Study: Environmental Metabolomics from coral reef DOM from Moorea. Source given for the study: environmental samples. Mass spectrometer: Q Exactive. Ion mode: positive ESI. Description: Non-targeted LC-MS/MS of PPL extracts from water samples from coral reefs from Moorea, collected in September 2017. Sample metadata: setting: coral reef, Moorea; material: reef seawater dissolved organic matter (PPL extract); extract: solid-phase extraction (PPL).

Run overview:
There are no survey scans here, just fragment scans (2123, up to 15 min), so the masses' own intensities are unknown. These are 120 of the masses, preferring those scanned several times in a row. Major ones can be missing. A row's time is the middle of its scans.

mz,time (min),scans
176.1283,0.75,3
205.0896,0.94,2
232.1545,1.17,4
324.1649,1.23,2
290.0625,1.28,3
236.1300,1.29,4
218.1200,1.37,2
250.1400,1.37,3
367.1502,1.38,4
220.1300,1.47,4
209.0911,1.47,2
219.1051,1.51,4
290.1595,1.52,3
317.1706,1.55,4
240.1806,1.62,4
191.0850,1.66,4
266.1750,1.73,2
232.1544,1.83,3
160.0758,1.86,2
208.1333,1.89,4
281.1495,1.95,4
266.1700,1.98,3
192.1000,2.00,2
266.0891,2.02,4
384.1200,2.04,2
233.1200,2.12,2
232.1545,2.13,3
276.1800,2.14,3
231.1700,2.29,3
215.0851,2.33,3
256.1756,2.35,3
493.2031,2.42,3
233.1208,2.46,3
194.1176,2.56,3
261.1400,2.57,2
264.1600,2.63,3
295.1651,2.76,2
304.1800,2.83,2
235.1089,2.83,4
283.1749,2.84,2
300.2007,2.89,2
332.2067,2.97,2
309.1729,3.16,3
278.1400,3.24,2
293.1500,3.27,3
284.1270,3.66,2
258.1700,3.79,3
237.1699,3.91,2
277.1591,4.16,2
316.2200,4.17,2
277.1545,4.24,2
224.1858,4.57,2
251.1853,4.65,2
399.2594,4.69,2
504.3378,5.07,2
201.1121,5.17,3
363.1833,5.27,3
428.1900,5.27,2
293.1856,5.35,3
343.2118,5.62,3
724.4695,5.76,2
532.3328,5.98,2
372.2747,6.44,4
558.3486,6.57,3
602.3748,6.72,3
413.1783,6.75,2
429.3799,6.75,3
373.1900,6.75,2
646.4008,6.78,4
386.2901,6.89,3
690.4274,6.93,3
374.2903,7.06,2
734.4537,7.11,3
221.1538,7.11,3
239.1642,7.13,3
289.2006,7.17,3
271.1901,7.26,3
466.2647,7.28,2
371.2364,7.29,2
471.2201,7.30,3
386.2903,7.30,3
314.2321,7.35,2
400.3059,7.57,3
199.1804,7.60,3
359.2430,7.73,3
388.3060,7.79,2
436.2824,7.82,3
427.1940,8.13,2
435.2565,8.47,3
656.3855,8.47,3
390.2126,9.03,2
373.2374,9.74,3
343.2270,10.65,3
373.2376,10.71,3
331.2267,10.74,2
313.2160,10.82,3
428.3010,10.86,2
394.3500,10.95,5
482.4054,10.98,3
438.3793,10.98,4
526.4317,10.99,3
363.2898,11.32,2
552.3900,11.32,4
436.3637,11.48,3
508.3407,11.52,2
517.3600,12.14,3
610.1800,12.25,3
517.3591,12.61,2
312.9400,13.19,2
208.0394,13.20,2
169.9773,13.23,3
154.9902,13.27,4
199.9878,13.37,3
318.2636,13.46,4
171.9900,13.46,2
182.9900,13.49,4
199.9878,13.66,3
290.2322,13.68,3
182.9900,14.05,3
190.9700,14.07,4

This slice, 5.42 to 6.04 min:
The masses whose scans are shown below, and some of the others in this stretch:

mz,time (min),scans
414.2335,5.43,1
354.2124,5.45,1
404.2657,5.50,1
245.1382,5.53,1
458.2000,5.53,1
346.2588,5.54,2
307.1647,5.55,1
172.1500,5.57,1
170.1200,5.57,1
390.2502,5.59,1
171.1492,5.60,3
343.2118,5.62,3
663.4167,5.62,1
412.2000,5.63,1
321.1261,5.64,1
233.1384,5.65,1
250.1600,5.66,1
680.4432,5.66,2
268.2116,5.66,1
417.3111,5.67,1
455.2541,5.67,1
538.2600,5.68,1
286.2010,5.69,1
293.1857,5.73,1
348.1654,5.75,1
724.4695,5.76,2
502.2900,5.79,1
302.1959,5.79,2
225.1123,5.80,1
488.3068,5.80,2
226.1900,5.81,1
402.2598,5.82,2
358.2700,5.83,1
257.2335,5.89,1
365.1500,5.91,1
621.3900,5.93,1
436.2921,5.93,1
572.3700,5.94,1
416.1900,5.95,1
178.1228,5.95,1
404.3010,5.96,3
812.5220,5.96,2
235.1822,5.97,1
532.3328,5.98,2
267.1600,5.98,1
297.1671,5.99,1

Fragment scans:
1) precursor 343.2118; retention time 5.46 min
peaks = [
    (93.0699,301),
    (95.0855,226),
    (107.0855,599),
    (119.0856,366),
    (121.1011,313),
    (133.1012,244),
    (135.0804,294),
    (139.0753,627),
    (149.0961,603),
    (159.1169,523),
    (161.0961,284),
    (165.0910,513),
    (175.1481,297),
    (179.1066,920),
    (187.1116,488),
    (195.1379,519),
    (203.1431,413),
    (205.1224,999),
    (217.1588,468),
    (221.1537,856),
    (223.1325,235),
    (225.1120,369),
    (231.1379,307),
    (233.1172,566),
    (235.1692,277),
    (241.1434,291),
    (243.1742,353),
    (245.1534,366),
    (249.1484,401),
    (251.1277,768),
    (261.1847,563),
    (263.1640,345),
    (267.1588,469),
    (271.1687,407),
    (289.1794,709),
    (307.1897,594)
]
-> Likely formula C18H30O6 ([M+H]+, ion C18H31O6+). (p = 0.91).
Annotated peaks:
m/z 93.0699 C7H9+
m/z 95.0855 C7H11+
m/z 107.0855 C8H11+
m/z 119.0856 C9H11+
m/z 121.1011 C9H13+
m/z 133.1012 C10H13+
m/z 135.0804 C9H11O+
m/z 139.0753 C8H11O2+
m/z 149.0961 C10H13O+
m/z 159.1169 C12H15+
m/z 161.0961 C11H13O+
m/z 165.0910 C10H13O2+
m/z 175.1481 C13H19+
m/z 179.1066 C11H15O2+
m/z 187.1116 C13H15O+
m/z 195.1379 C12H19O2+
m/z 217.1588 C15H21O+
m/z 221.1537 C14H21O2+
m/z 223.1325 C13H19O3+
m/z 225.1120 C12H17O4+
m/z 231.1379 C15H19O2+
m/z 235.1692 C15H23O2+
m/z 241.1434 C13H21O4+
m/z 243.1742 C17H23O+
m/z 245.1534 C16H21O2+
m/z 249.1484 C15H21O3+
m/z 261.1847 C17H25O2+
m/z 263.1640 C16H23O3+
m/z 267.1588 C15H23O4+
m/z 271.1687 C18H23O2+
m/z 289.1794 C18H25O3+
m/z 307.1897 C18H27O4+

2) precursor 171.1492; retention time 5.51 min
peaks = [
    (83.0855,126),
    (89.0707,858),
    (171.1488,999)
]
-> Likely formula C9H18N2O ([M+H]+, ion C9H19N2O+). (p = 0.93).
Annotated peaks:
m/z 83.0855 C6H11+
m/z 89.0707 C3H9N2O+
m/z 171.1488 precursor
Structure candidates for C9H18N2O [M+H]+, most likely first:
2-amino-N-cyclohexylpropanamide, CC(N)C(=O)NC1CCCCC1: 0.08
2-(methylamino)-N-(1-methylcyclopentyl)acetamide, CNCC(=O)NC1(C)CCCC1: 0.04
1-Cyclohexyl-3-ethylurea, CCNC(=O)NC1CCCCC1: 0.04
none of these: 0.84

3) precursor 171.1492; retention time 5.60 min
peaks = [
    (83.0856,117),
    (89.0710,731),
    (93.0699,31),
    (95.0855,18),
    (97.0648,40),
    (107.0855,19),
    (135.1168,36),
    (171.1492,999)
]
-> Likely formula C9H18N2O ([M+H]+, ion C9H19N2O+). (p = 0.89).
Annotated peaks:
m/z 83.0856 C6H11+
m/z 89.0710 C3H9N2O+
m/z 93.0699 C7H9+
m/z 97.0648 C6H9O+
m/z 171.1492 precursor
Structure candidates for C9H18N2O [M+H]+, most likely first:
3-Cyclohexyl-1,1-dimethylurea, CN(C)C(=O)NC1CCCCC1: 0.14
1-Cyclohexyl-3-ethylurea, CCNC(=O)NC1CCCCC1: 0.05
none of these: 0.81

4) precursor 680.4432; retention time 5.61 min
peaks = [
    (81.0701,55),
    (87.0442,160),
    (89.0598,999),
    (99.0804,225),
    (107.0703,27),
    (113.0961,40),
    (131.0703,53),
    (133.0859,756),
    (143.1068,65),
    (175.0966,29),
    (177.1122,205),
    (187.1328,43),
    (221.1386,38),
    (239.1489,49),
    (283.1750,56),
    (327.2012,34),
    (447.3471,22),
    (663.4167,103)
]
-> [M+NH4]+ of C30H62O15; a weak lead is OCCOCCOCCOCCOCCOCCOCCCCOCCOCCOCCOCCOCCOCCOCCO or something close to it. (p = 0.52). Likely class: Organooxygen compounds.
Annotated peaks:
m/z 81.0701 C6H9+
m/z 87.0442 C4H7O2+
m/z 89.0598 C4H9O2+
m/z 99.0804 C6H11O+
m/z 113.0961 C7H13O+
m/z 131.0703 C6H11O3+
m/z 133.0859 C6H13O3+
m/z 143.1068 C8H15O2+
m/z 177.1122 C8H17O4+
m/z 187.1328 C10H19O3+
m/z 239.1489 C10H23O6+
m/z 283.1750 C12H27O7+
m/z 663.4167 C30H63O15+

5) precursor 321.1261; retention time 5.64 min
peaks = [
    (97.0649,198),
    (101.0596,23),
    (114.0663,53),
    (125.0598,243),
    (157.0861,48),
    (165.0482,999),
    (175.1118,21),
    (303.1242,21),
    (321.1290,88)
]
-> Fragments with one fitting formula: 125.0598 C7H9O2+, 114.0663 C4H8N3O+, 97.0649 C6H9O+. Ranked ion formulas (unconfirmed): C16H21N2O3S+, score 0.26. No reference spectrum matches.

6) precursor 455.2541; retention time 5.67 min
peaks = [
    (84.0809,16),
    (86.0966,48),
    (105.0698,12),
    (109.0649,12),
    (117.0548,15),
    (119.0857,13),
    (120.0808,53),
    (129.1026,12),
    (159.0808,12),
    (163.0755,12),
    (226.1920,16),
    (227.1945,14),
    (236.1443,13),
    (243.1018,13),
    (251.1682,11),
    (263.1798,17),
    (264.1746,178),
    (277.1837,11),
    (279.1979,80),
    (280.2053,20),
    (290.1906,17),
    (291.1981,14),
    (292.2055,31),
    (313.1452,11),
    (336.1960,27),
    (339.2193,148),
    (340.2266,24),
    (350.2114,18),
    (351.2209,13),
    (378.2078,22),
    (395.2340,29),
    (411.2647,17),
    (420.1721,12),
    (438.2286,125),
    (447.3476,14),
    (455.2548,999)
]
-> Ion formula probably C26H35N2O5+. (p = 0.60).
Annotated peaks:
m/z 84.0809 C5H10N+
m/z 86.0966 C5H12N+
m/z 105.0698 C8H9+
m/z 109.0649 C7H9O+
m/z 117.0548 C5H9O3+
m/z 119.0857 C9H11+
m/z 120.0808 C8H10N+
m/z 129.1026 C6H13N2O+
m/z 159.0808 C11H11O+
m/z 163.0755 C10H11O2+
m/z 236.1443 C17H18N+
m/z 243.1018 C15H15O3+
m/z 263.1798 C20H23+
m/z 264.1746 C19H22N+
m/z 279.1979 C20H25N+•
m/z 280.2053 C20H26N+
m/z 290.1906 C21H24N+
m/z 292.2055 C21H26N+
m/z 336.1960 C22H26NO2+
m/z 339.2193 C22H29NO2+•
m/z 340.2266 C22H30NO2+
m/z 350.2114 C23H28NO2+
m/z 378.2078 C24H28NO3+
m/z 395.2340 C24H31N2O3+
m/z 411.2647 C25H35N2O3+
m/z 438.2286 C26H32NO5+
m/z 455.2548 precursor

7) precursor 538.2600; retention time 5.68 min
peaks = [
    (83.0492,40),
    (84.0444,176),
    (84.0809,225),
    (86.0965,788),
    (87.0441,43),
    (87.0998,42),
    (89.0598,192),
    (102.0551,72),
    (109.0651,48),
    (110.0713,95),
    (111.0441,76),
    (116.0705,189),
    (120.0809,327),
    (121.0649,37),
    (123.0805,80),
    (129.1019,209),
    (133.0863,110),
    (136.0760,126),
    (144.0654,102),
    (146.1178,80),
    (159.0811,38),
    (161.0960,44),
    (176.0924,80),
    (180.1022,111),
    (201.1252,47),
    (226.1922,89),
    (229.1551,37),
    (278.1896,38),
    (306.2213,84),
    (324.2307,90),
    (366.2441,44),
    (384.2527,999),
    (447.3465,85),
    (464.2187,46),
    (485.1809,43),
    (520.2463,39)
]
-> Fragments with one fitting formula: 146.1178 C7H16NO2+, 144.0654 C6H10NO3+, 136.0760 C8H10NO+, 133.0863 C6H13O3+, 129.1019 C6H13N2O+, 123.0805 C8H11O+, 120.0809 C8H10N+, 116.0705 C5H10NO2+, 111.0441 C6H7O2+, 110.0713 C5H8N3+, 102.0551 C4H8NO2+, 89.0598 C4H9O2+, 86.0965 C5H12N+, 84.0809 C5H10N+, 84.0444 C4H6NO+. Often a marker: 120.0809 (phenylalanine immonium), 89.0598 (polyethylene glycol unit), 86.0965 (leucine or isoleucine immonium); isomers are possible. No confident formula. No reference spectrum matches.

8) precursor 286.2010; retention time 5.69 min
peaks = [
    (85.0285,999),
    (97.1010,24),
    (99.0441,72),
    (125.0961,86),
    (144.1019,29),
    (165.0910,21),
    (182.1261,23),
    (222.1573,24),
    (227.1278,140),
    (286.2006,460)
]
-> CAR 8:1, C15H27NO4, [M+H]+; acylcarnitine by its class-specific fragments.
Annotated peaks:
m/z 85.0285 C4H5O2+
m/z 99.0441 C5H7O2+
m/z 125.0961 C8H13O+
m/z 227.1278 C12H19O4+
m/z 286.2006 precursor

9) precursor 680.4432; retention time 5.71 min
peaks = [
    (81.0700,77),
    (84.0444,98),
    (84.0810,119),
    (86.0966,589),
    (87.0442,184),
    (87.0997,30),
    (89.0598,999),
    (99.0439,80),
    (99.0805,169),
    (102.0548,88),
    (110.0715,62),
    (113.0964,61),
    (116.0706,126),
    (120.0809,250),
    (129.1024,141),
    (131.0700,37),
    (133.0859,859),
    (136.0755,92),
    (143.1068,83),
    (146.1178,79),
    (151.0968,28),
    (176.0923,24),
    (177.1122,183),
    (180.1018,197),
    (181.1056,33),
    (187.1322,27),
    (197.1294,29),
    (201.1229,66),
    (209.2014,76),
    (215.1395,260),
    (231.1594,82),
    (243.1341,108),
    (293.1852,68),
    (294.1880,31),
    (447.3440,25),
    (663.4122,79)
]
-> Ion formula probably C30H66NO15+. (p = 0.82). Likely class: Organooxygen compounds. A better scan would help confirm this.
Annotated peaks:
m/z 81.0700 C6H9+
m/z 87.0442 C4H7O2+
m/z 89.0598 C4H9O2+
m/z 99.0439 C5H7O2+
m/z 99.0805 C6H11O+
m/z 113.0964 C7H13O+
m/z 133.0859 C6H13O3+
m/z 143.1068 C8H15O2+
m/z 177.1122 C8H17O4+
m/z 180.1018 C10H14NO2+
m/z 231.1594 C12H23O4+

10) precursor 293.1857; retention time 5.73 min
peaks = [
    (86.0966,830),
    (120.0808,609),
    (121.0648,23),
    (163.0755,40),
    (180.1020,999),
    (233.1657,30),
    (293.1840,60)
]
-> Likely COC(=O)C(Cc1ccccc1)NC(=O)C(N)CC(C)C or a close isomer (C16H24N2O3, [M+H]+). (p = 0.70). Likely class: Carboxylic acids and derivatives.
Annotated peaks:
m/z 86.0966 C5H12N+
m/z 120.0808 C8H10N+
m/z 180.1020 C10H14NO2+
m/z 293.1840 precursor

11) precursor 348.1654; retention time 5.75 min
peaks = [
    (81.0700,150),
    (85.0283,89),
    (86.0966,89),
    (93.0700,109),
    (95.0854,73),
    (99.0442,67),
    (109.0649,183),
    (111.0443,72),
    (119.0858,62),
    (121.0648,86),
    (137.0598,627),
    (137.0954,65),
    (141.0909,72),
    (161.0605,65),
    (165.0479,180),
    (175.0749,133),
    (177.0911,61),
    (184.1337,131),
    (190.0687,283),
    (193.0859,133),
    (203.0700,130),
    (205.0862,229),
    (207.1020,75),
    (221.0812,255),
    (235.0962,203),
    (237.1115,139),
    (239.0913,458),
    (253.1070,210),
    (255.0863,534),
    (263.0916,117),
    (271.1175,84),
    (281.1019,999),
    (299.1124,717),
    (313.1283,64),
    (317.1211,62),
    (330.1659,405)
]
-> Likely formula C15H22O8 ([M+NH4]+, ion C15H26NO8+). (p = 0.94).
Annotated peaks:
m/z 81.0700 C6H9+
m/z 85.0283 C4H5O2+
m/z 93.0700 C7H9+
m/z 95.0854 C7H11+
m/z 99.0442 C5H7O2+
m/z 109.0649 C7H9O+
m/z 111.0443 C6H7O2+
m/z 119.0858 C9H11+
m/z 121.0648 C8H9O+
m/z 137.0598 C8H9O2+
m/z 137.0954 C9H13O+
m/z 141.0909 C8H13O2+
m/z 161.0605 C10H9O2+
m/z 175.0749 C11H11O2+
m/z 177.0911 C11H13O2+
m/z 184.1337 C10H18NO2+
m/z 203.0700 C12H11O3+
m/z 205.0862 C12H13O3+
m/z 207.1020 C12H15O3+
m/z 221.0812 C12H13O4+
m/z 235.0962 C13H15O4+
m/z 237.1115 C13H17O4+
m/z 239.0913 C12H15O5+
m/z 253.1070 C13H17O5+
m/z 255.0863 C12H15O6+
m/z 263.0916 C14H15O5+
m/z 271.1175 C13H19O6+
m/z 281.1019 C14H17O6+
m/z 299.1124 C14H19O7+
m/z 313.1283 C15H21O7+

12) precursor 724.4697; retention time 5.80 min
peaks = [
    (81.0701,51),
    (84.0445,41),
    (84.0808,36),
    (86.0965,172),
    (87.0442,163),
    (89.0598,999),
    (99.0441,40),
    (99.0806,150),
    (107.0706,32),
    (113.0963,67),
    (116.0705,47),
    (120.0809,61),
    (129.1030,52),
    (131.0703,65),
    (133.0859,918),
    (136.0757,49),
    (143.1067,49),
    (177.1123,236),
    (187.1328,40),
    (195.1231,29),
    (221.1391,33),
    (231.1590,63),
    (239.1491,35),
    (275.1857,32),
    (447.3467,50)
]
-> Ion formula probably C32H70NO16+. (p = 0.59).
Annotated peaks:
m/z 81.0701 C6H9+
m/z 87.0442 C4H7O2+
m/z 89.0598 C4H9O2+
m/z 99.0441 C5H7O2+
m/z 99.0806 C6H11O+
m/z 113.0963 C7H13O+
m/z 131.0703 C6H11O3+
m/z 133.0859 C6H13O3+
m/z 143.1067 C8H15O2+
m/z 177.1123 C8H17O4+
m/z 231.1590 C12H23O4+
Structure candidates for C32H66O16 [M+NH4]+, most likely first:
OCCOCCOCCOCCOCCOCCOCCOCCCCOCCOCCOCCOCCOCCOCCOCCO (in silico): 0.11
CCOCCOCCOCCOCCOCCOCCOCCOCCOCCOCCOCCOCCOCCOCCOCCO: 0.04
none of these: 0.85

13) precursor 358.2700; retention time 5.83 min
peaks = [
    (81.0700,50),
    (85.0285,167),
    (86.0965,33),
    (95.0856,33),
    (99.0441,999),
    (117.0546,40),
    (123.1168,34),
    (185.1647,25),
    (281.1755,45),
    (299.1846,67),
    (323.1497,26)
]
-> Fragments with one fitting formula: 99.0441 C5H7O2+, 85.0285 C4H5O2+, 81.0700 C6H9+. Ranked ion formulas (unconfirmed): C18H36N3O4+, score 0.39. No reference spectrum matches.

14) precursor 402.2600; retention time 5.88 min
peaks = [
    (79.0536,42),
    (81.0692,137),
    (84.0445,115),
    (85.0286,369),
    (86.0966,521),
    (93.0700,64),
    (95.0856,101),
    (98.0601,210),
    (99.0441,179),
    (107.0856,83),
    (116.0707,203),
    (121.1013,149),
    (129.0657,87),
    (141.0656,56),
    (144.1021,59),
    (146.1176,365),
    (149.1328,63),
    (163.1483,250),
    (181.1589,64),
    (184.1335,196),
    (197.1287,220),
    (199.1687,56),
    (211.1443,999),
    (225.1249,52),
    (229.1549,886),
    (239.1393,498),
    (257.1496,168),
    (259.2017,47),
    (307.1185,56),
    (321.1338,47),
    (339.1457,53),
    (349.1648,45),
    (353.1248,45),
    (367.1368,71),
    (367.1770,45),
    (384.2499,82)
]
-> Likely formula C19H35N3O6 ([M+H]+, ion C19H36N3O6+). (p = 0.98).
Annotated peaks:
m/z 79.0536 C6H7+
m/z 81.0692 C6H9+
m/z 84.0445 C4H6NO+
m/z 85.0286 C4H5O2+
m/z 86.0966 C5H12N+
m/z 93.0700 C7H9+
m/z 95.0856 C7H11+
m/z 98.0601 C5H8NO+
m/z 99.0441 C5H7O2+
m/z 107.0856 C8H11+
m/z 116.0707 C5H10NO2+
m/z 121.1013 C9H13+
m/z 129.0657 C5H9N2O2+
m/z 141.0656 C6H9N2O2+
m/z 144.1021 C7H14NO2+
m/z 146.1176 C7H16NO2+
m/z 149.1328 C11H17+
m/z 163.1483 C12H19+
m/z 181.1589 C12H21O+
m/z 184.1335 C10H18NO2+
m/z 197.1287 C10H17N2O2+
m/z 199.1687 C12H23O2+
m/z 211.1443 C11H19N2O2+
m/z 229.1549 C11H21N2O3+
m/z 239.1393 C12H19N2O3+
m/z 257.1496 C12H21N2O4+
m/z 259.2017 C13H27N2O3+
m/z 384.2499 C19H34N3O5+

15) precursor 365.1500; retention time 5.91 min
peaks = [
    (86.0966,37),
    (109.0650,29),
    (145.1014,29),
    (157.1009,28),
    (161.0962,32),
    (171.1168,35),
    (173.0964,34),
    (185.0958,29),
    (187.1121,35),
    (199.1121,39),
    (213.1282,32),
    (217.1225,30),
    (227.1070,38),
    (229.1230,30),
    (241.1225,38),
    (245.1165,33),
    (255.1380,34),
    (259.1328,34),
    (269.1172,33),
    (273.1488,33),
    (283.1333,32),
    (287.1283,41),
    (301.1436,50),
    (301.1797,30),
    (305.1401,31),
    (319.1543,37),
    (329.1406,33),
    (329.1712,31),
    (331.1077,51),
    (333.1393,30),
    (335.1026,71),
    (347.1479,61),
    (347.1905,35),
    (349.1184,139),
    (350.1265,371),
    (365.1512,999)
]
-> Likely formula C21H20N2O4 ([M+H]+, ion C21H21N2O4+). (p = 0.85).
Annotated peaks:
m/z 86.0966 C5H12N+
m/z 109.0650 C7H9O+
m/z 145.1014 C11H13+
m/z 157.1009 C12H13+
m/z 161.0962 C11H13O+
m/z 171.1168 C13H15+
m/z 173.0964 C12H13O+
m/z 185.0958 C13H13O+
m/z 187.1121 C13H15O+
m/z 199.1121 C14H15O+
m/z 213.1282 C15H17O+
m/z 217.1225 C14H17O2+
m/z 227.1070 C15H15O2+
m/z 229.1230 C15H17O2+
m/z 241.1225 C16H17O2+
m/z 245.1165 C15H17O3+
m/z 255.1380 C17H19O2+
m/z 269.1172 C17H17O3+
m/z 283.1333 C18H19O3+
m/z 287.1283 C17H19O4+
m/z 331.1077 C20H15N2O3+
m/z 335.1026 C19H15N2O4+
m/z 349.1184 C20H17N2O4+
m/z 350.1265 C20H18N2O4+•
m/z 365.1512 precursor

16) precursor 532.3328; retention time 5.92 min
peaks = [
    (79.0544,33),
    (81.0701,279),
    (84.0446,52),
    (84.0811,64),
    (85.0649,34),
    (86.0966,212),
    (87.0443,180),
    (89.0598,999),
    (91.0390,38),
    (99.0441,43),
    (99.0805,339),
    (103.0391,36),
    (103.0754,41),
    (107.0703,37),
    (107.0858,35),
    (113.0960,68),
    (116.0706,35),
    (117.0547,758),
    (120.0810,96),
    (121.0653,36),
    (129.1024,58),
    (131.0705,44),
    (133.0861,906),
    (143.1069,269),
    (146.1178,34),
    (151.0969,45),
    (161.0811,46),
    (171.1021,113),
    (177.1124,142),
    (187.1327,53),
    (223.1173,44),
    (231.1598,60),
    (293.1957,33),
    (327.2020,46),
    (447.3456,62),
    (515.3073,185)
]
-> Ion formula C23H50NO12+; adduct and structure open. (p = 1.00).
Annotated peaks:
m/z 81.0701 C6H9+
m/z 87.0443 C4H7O2+
m/z 89.0598 C4H9O2+
m/z 99.0441 C5H7O2+
m/z 99.0805 C6H11O+
m/z 103.0754 C5H11O2+
m/z 113.0960 C7H13O+
m/z 117.0547 C5H9O3+
m/z 131.0705 C6H11O3+
m/z 133.0861 C6H13O3+
m/z 143.1069 C8H15O2+
m/z 151.0969 C6H15O4+
m/z 161.0811 C7H13O4+
m/z 171.1021 C9H15O3+
m/z 177.1124 C8H17O4+
m/z 187.1327 C10H19O3+
m/z 223.1173 C9H19O6+
m/z 231.1598 C12H23O4+
m/z 327.2020 C14H31O8+
m/z 515.3073 C23H47O12+

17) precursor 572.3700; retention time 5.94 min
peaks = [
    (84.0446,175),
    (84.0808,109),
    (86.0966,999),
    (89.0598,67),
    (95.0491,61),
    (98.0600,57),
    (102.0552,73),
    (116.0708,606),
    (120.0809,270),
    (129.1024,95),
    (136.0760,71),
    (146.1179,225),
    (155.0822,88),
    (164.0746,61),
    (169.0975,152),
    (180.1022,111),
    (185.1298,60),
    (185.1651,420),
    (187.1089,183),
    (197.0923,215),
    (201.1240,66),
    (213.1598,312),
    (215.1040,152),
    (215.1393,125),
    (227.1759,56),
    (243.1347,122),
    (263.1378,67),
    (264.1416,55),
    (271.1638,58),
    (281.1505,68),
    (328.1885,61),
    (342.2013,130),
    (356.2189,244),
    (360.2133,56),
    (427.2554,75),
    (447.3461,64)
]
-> Fragments with one fitting formula: 169.0975 C8H13N2O2+, 146.1179 C7H16NO2+, 136.0760 C8H10NO+, 129.1024 C6H13N2O+, 120.0809 C8H10N+, 116.0708 C5H10NO2+, 102.0552 C4H8NO2+, 98.0600 C5H8NO+, 95.0491 C6H7O+, 89.0598 C4H9O2+, 86.0966 C5H12N+, 84.0808 C5H10N+, 84.0446 C4H6NO+. Often a marker: 120.0809 (phenylalanine immonium), 86.0966 (leucine or isoleucine immonium), 84.0446 (glutamate or glutamine fragment); isomers are possible. No confident formula. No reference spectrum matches.

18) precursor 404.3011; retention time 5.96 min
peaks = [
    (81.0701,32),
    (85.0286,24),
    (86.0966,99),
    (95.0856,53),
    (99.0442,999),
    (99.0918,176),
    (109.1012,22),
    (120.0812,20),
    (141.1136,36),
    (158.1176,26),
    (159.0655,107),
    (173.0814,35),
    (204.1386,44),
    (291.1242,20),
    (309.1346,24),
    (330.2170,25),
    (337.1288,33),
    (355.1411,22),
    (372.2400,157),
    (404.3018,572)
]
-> Fragments with one fitting formula: 159.0655 C7H11O4+, 99.0918 C5H11N2+, 99.0442 C5H7O2+, 95.0856 C7H11+, 86.0966 C5H12N+. Ranked ion formulas (unconfirmed): C21H42NO6+, score 0.39. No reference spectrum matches.

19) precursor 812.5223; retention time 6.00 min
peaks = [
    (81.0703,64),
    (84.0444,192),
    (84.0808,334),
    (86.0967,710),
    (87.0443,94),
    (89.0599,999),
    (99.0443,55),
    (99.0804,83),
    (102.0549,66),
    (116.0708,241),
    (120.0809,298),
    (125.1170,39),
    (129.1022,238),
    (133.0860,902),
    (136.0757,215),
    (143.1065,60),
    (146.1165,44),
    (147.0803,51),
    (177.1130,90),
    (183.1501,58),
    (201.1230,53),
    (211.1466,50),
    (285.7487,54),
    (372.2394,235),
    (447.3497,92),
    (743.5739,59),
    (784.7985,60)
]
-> Ion formula probably C36H78NO18+. (p = 0.53).
Annotated peaks:
m/z 81.0703 C6H9+
m/z 87.0443 C4H7O2+
m/z 89.0599 C4H9O2+
m/z 99.0443 C5H7O2+
m/z 99.0804 C6H11O+
m/z 133.0860 C6H13O3+
m/z 143.1065 C8H15O2+
m/z 147.0803 C10H11O+
m/z 177.1130 C8H17O4+
m/z 372.2394 C19H34NO6+

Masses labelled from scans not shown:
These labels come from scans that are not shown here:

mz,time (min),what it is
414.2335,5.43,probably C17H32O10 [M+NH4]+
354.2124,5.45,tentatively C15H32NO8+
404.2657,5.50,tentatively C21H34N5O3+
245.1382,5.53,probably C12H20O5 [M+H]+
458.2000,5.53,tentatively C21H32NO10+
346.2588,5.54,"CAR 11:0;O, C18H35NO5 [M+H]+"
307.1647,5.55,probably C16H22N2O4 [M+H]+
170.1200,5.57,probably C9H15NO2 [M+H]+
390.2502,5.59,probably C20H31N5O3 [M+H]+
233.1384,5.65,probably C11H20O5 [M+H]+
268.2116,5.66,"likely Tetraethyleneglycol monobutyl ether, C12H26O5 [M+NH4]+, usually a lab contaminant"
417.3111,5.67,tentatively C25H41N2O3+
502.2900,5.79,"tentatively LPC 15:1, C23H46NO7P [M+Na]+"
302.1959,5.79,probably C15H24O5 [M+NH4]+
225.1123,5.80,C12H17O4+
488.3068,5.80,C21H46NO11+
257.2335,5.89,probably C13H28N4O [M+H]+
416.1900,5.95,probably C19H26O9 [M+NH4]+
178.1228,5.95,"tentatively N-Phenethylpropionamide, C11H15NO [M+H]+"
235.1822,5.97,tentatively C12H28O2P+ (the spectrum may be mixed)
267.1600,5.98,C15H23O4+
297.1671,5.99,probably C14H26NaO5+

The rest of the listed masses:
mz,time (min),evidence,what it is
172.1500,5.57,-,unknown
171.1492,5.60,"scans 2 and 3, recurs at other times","probably C9H18N2O [M+H]+ (perhaps background, or a peak's tail)"
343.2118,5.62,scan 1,probably C18H30O6 [M+H]+
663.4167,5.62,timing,"probably [M+H]+ of the molecule that gives 680.4432 (C30H62O15), usually a lab contaminant"
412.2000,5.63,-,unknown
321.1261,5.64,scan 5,unknown
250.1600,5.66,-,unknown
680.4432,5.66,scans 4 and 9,"tentatively OCCOCCOCCOCCOCCOCCOCCCCOCCOCCOCCOCCOCCOCCOCCO or an isomer, C30H62O15 [M+NH4]+, usually a lab contaminant"
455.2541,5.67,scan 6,tentatively C26H35N2O5+
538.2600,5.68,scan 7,unknown
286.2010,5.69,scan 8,"CAR 8:1, C15H27NO4 [M+H]+"
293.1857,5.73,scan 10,"likely COC(=O)C(Cc1ccccc1)NC(=O)C(N)CC(C)C or an isomer, C16H24N2O3 [M+H]+"
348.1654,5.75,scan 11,probably C15H22O8 [M+NH4]+
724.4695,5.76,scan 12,"tentatively C32H70NO16+, in a PEG-type series, so probably a contaminant"
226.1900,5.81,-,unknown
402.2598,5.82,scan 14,probably C19H35N3O6 [M+H]+
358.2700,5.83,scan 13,unknown
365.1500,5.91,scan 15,probably C21H20N2O4 [M+H]+
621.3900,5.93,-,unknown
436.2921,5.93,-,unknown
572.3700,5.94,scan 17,unknown
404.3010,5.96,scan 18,unknown
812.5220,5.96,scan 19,"tentatively C36H78NO18+, in a PEG-type series, so probably a contaminant"
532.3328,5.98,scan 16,C23H50NO12+

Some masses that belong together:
- At 5.66 min, 2 masses probably come from one molecule, tentatively OCCOCCOCCOCCOCCOCCOCCCCOCCOCCOCCOCCOCCOCCOCCO or an isomer (C30H62O15), usually a lab contaminant: 680.4432 [M+NH4]+ and 663.4167 [M+H]+.